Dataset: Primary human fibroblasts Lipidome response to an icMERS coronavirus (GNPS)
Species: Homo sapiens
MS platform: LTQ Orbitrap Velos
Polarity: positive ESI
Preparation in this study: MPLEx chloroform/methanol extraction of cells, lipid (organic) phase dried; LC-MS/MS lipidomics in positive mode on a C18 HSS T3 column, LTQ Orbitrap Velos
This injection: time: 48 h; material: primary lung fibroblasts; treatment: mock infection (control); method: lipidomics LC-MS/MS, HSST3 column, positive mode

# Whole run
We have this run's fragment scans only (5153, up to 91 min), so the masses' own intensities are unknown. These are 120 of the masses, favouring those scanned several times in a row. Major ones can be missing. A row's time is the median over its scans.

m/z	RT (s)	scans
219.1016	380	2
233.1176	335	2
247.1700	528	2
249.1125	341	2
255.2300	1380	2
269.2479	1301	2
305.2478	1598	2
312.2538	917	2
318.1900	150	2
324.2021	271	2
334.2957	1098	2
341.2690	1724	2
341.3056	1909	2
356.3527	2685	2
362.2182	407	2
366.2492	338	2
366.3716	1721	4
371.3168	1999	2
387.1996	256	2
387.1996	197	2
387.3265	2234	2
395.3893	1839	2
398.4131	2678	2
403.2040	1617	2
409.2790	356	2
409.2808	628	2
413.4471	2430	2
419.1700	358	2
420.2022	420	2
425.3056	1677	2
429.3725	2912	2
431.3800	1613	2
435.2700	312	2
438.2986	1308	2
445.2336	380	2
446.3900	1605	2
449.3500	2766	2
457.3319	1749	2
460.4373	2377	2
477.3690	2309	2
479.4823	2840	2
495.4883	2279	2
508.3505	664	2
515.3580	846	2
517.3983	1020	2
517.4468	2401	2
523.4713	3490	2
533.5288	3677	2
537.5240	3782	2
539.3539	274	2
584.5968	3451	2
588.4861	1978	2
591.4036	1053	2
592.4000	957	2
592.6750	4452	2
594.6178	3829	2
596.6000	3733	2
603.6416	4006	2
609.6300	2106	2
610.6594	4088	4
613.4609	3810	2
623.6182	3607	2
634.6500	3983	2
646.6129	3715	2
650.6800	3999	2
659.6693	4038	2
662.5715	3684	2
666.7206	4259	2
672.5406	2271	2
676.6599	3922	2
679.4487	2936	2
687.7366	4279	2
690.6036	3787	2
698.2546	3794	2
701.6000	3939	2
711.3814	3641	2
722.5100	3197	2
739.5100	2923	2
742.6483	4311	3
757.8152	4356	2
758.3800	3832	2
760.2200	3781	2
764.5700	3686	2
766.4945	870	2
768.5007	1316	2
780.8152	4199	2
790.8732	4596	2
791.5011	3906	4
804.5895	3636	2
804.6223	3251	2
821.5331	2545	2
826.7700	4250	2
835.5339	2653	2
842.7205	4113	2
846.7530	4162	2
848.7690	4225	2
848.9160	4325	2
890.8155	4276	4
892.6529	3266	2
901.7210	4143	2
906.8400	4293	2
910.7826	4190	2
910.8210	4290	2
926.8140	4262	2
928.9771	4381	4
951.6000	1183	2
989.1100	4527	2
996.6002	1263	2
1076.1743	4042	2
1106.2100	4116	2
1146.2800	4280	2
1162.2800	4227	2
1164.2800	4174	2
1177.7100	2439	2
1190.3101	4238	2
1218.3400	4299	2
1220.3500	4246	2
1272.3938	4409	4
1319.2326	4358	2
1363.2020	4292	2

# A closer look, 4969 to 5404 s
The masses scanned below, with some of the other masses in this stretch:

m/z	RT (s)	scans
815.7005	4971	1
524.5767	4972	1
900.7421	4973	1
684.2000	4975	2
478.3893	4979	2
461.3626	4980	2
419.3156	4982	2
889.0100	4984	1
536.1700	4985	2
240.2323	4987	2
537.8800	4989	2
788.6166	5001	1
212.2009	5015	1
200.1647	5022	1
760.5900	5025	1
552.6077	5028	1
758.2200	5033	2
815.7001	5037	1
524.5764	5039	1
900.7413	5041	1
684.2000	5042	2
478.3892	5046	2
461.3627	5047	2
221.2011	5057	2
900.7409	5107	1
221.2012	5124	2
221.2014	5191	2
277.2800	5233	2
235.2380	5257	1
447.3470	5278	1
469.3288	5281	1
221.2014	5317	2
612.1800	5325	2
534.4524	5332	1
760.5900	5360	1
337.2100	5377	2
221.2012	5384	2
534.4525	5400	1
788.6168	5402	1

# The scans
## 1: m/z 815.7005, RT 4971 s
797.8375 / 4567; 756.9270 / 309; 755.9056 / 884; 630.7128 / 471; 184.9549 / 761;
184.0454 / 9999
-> Ion formula probably C47H96N2O6P+.

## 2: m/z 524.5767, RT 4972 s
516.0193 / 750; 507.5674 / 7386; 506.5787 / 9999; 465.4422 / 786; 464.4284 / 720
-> Ion formula probably C35H74NO+.

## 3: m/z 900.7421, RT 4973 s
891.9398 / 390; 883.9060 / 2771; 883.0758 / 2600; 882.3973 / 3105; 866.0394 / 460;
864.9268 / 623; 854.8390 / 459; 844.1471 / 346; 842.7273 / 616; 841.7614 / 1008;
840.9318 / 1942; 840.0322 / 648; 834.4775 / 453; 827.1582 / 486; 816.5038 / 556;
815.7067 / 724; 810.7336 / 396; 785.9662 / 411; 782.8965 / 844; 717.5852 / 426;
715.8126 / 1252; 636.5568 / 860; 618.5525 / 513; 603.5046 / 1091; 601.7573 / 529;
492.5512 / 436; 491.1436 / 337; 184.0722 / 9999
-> PC 44:1, C52H102NO8P, [M+H]+; phosphatidylcholine by its class-specific fragments.
Assigned peaks:
  184.0722: C5H15NO4P+
  492.5512: C34H70N+
  636.5568: C39H74NO5+

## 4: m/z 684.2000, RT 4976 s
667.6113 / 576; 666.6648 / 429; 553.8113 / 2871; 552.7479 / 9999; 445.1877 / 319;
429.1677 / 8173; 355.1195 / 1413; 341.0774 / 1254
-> Reads as siloxane background ion. A better scan would help confirm this.

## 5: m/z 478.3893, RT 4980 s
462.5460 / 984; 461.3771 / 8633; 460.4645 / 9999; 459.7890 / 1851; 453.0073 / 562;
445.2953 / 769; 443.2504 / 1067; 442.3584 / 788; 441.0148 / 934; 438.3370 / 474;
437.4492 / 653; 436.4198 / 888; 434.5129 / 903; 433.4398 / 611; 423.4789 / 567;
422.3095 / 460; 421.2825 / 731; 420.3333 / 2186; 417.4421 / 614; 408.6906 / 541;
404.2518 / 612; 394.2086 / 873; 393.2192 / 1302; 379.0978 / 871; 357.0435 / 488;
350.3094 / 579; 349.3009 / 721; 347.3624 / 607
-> Ion formula probably C29H52NO4+. A better scan would help confirm this. Some main peaks are unassigned, so the spectrum may be mixed.

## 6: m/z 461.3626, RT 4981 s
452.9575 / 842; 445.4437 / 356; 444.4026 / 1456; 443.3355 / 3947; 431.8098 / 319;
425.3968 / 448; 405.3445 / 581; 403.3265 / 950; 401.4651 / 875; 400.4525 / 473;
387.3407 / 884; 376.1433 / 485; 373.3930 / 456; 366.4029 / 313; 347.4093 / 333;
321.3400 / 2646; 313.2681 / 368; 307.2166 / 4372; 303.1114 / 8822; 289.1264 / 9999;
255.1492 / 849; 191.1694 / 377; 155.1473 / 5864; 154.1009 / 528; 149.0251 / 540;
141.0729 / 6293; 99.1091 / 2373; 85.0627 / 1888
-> Ion formula probably C29H49O4+. A better scan would help confirm this. Some main peaks are unassigned, so the spectrum may be mixed.

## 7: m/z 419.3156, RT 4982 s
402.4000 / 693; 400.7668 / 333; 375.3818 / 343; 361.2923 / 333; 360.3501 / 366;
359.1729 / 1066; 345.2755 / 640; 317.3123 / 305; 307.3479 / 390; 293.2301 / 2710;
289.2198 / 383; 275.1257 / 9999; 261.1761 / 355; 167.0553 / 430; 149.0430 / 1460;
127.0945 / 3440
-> Ion formula probably C26H43O4+. A better scan would help confirm this. Some main peaks are unassigned, so the spectrum may be mixed.

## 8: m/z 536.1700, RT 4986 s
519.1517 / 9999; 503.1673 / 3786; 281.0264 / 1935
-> Reads as siloxane background ion. A better scan would help confirm this.

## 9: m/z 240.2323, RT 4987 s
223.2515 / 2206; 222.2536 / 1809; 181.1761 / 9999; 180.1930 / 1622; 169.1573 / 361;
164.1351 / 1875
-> Ion formula probably C15H30NO+. A better scan would help confirm this. Some main peaks are unassigned, so the spectrum may be mixed.

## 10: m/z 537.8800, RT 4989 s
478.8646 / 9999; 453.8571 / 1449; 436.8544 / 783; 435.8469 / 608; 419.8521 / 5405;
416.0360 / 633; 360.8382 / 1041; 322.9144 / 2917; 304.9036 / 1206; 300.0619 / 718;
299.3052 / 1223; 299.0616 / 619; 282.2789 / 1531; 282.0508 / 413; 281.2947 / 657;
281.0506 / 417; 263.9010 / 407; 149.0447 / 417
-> Reads as inorganic or metal-containing ion.

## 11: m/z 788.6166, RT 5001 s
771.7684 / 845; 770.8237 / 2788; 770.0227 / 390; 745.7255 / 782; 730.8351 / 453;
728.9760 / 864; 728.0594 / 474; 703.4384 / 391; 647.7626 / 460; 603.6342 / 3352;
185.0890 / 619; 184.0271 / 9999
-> A weak lead: PC 36:1, C44H86NO8P, [M+H]+.
Assigned peaks:
  184.0271: C8H9O3P+•

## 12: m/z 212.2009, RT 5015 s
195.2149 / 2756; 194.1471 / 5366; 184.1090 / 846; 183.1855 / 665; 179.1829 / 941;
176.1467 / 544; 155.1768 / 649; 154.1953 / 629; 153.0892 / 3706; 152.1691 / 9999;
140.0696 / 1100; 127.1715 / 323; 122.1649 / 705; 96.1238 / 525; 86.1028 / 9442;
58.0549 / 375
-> Ion formula probably C13H26NO+. Some main peaks are unassigned, so the spectrum may be mixed.

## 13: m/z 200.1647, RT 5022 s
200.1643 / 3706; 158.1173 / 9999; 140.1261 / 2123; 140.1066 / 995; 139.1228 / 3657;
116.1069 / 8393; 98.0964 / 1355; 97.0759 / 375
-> Ion C11H22NO2+, likely [M+H]+ of C11H21NO2; structure open.
Assigned peaks:
  98.0964: C6H12N+
  116.1069: C6H14NO+
  140.1066: C8H14NO+
  158.1173: C8H16NO2+
  200.1643: precursor

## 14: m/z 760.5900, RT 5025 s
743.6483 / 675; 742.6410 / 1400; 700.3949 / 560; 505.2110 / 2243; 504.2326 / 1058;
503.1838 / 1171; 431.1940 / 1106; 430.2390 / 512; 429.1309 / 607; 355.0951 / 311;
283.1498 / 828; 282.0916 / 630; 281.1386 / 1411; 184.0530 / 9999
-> Ion formula probably C42H83NO8P+. A better scan would help confirm this.
Assigned peaks:
  281.1386: C15H21O5+
  283.1498: C22H19+

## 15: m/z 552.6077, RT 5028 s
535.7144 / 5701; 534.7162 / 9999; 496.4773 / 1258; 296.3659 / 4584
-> Ion formula probably C37H78NO+. A better scan would help confirm this.

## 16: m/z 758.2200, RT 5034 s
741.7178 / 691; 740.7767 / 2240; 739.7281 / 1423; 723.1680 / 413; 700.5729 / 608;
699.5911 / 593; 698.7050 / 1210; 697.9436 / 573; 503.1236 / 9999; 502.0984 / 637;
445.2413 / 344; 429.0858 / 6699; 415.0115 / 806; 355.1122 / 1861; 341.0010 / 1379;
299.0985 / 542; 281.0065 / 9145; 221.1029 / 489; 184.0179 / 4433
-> Reads as siloxane background ion. A better scan would help confirm this.

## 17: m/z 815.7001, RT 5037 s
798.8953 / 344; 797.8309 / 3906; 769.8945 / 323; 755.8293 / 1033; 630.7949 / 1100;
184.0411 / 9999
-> Ion formula probably C47H96N2O6P+.

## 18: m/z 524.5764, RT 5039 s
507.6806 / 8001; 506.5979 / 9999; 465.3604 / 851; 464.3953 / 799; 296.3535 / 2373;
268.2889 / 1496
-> Ion formula probably C35H74NO+.

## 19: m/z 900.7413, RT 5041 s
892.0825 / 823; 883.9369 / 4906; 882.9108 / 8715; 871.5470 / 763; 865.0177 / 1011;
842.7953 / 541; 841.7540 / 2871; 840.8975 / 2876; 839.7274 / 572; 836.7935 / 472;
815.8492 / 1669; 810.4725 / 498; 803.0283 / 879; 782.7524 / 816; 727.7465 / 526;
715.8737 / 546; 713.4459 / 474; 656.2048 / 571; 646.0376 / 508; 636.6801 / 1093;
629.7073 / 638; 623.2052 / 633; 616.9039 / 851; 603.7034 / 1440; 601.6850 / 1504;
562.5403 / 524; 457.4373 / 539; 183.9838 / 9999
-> Ion formula probably C52H103NO8P+. A better scan would help confirm this.

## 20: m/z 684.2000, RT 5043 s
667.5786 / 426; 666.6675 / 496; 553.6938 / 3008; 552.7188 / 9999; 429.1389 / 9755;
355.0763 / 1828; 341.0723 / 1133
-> Reads as siloxane background ion. A better scan would help confirm this.

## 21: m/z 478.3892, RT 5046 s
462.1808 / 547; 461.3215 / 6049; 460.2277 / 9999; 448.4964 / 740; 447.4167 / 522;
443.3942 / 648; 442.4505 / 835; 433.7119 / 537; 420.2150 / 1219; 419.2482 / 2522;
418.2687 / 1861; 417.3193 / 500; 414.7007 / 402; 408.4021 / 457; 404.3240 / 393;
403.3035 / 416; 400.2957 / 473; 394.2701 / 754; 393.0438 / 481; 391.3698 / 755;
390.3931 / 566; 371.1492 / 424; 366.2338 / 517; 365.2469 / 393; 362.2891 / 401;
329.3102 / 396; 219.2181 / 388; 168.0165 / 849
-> Ion formula probably C29H52NO4+. A better scan would help confirm this. Some main peaks are unassigned, so the spectrum may be mixed.

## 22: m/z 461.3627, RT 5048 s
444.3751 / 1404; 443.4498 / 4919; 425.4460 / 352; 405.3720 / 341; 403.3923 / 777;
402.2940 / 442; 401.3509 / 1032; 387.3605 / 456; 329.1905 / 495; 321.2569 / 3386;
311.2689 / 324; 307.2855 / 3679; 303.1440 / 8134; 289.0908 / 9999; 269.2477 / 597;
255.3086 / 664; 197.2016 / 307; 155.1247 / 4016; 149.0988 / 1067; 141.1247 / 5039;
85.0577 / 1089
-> Ion formula probably C29H49O4+. A better scan would help confirm this. Some main peaks are unassigned, so the spectrum may be mixed.

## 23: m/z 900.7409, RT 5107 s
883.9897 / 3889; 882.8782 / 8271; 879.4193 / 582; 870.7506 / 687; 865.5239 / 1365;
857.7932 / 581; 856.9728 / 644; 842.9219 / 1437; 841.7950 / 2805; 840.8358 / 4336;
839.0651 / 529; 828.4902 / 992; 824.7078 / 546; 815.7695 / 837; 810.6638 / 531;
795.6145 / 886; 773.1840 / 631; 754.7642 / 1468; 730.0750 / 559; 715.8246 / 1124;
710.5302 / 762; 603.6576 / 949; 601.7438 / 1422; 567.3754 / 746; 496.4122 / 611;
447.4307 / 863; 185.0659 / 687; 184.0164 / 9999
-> Ion formula probably C52H103NO8P+.

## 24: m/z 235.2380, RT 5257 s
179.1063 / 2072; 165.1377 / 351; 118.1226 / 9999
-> Ion formula probably C12H31N2O2+. The call may need more than this one scan.
Assigned peaks:
  118.1226: C6H16NO+

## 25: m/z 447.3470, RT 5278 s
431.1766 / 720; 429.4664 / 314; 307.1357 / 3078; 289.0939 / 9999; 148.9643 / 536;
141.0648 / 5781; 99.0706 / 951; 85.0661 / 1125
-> Ion formula probably C28H47O4+. Some main peaks are unassigned, so the spectrum may be mixed.

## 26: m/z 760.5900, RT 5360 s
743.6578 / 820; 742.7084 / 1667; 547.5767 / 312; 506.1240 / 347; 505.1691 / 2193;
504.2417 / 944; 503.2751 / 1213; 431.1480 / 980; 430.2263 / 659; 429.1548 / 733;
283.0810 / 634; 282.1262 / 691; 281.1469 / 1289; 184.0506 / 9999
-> Ion formula probably C42H83NO8P+. A better scan would help confirm this.

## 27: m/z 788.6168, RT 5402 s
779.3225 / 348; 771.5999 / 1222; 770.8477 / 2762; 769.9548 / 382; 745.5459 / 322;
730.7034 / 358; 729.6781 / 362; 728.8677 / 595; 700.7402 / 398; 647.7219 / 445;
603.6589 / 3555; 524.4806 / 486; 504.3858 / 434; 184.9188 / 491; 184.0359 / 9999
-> Ion formula probably C44H87NO8P+.
Assigned peaks:
  184.0359: C4H11NO5P+

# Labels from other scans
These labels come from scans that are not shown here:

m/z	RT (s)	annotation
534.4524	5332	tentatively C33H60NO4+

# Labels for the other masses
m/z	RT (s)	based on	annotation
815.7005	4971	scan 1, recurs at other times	tentatively C47H96N2O6P+ (perhaps background, or a peak's tail)
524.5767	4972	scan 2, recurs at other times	tentatively C35H74NO+ (perhaps background, or a peak's tail)
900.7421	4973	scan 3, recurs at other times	PC 44:1, C52H102NO8P [M+H]+ (perhaps background, or a peak's tail)
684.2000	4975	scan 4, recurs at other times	probably a siloxane background ion (perhaps background, or a peak's tail)
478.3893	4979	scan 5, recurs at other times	tentatively C29H52NO4+ (the spectrum may be mixed) (perhaps background, or a peak's tail)
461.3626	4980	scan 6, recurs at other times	tentatively C29H49O4+ (the spectrum may be mixed) (perhaps background, or a peak's tail)
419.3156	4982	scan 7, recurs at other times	tentatively C26H43O4+ (the spectrum may be mixed) (perhaps background, or a peak's tail)
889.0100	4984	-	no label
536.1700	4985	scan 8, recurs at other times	probably a siloxane background ion (perhaps background, or a peak's tail)
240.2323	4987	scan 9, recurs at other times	tentatively C15H30NO+ (the spectrum may be mixed) (perhaps background, or a peak's tail)
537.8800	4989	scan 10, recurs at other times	probably an inorganic or metal-containing ion (perhaps background, or a peak's tail)
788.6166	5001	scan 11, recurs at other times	tentatively PC 36:1, C44H86NO8P [M+H]+ (perhaps background, or a peak's tail)
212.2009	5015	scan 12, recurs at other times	tentatively C13H26NO+ (the spectrum may be mixed) (perhaps background, or a peak's tail)
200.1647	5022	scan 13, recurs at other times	probably C11H21NO2 [M+H]+ (perhaps background, or a peak's tail)
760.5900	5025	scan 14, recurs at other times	tentatively C42H83NO8P+ (perhaps background, or a peak's tail)
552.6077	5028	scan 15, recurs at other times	tentatively C37H78NO+ (perhaps background, or a peak's tail)
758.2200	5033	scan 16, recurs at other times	probably a siloxane background ion (perhaps background, or a peak's tail)
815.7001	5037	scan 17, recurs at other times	tentatively C47H96N2O6P+ (perhaps background, or a peak's tail)
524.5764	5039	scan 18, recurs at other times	tentatively C35H74NO+ (perhaps background, or a peak's tail)
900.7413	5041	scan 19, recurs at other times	tentatively C52H103NO8P+ (perhaps background, or a peak's tail)
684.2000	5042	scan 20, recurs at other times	probably a siloxane background ion (perhaps background, or a peak's tail)
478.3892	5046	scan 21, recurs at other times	tentatively C29H52NO4+ (the spectrum may be mixed) (perhaps background, or a peak's tail)
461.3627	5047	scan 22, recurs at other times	tentatively C29H49O4+ (the spectrum may be mixed) (perhaps background, or a peak's tail)
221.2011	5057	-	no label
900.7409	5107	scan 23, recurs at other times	tentatively C52H103NO8P+ (perhaps background, or a peak's tail)
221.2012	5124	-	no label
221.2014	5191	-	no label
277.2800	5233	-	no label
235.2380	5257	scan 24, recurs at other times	tentatively C12H31N2O2+ (perhaps background, or a peak's tail)
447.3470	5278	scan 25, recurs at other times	tentatively C28H47O4+ (the spectrum may be mixed) (perhaps background, or a peak's tail)
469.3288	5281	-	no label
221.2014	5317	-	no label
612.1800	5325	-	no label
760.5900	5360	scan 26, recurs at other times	tentatively C42H83NO8P+ (perhaps background, or a peak's tail)
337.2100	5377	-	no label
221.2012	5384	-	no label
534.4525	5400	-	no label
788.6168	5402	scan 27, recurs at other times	tentatively C44H87NO8P+ (perhaps background, or a peak's tail)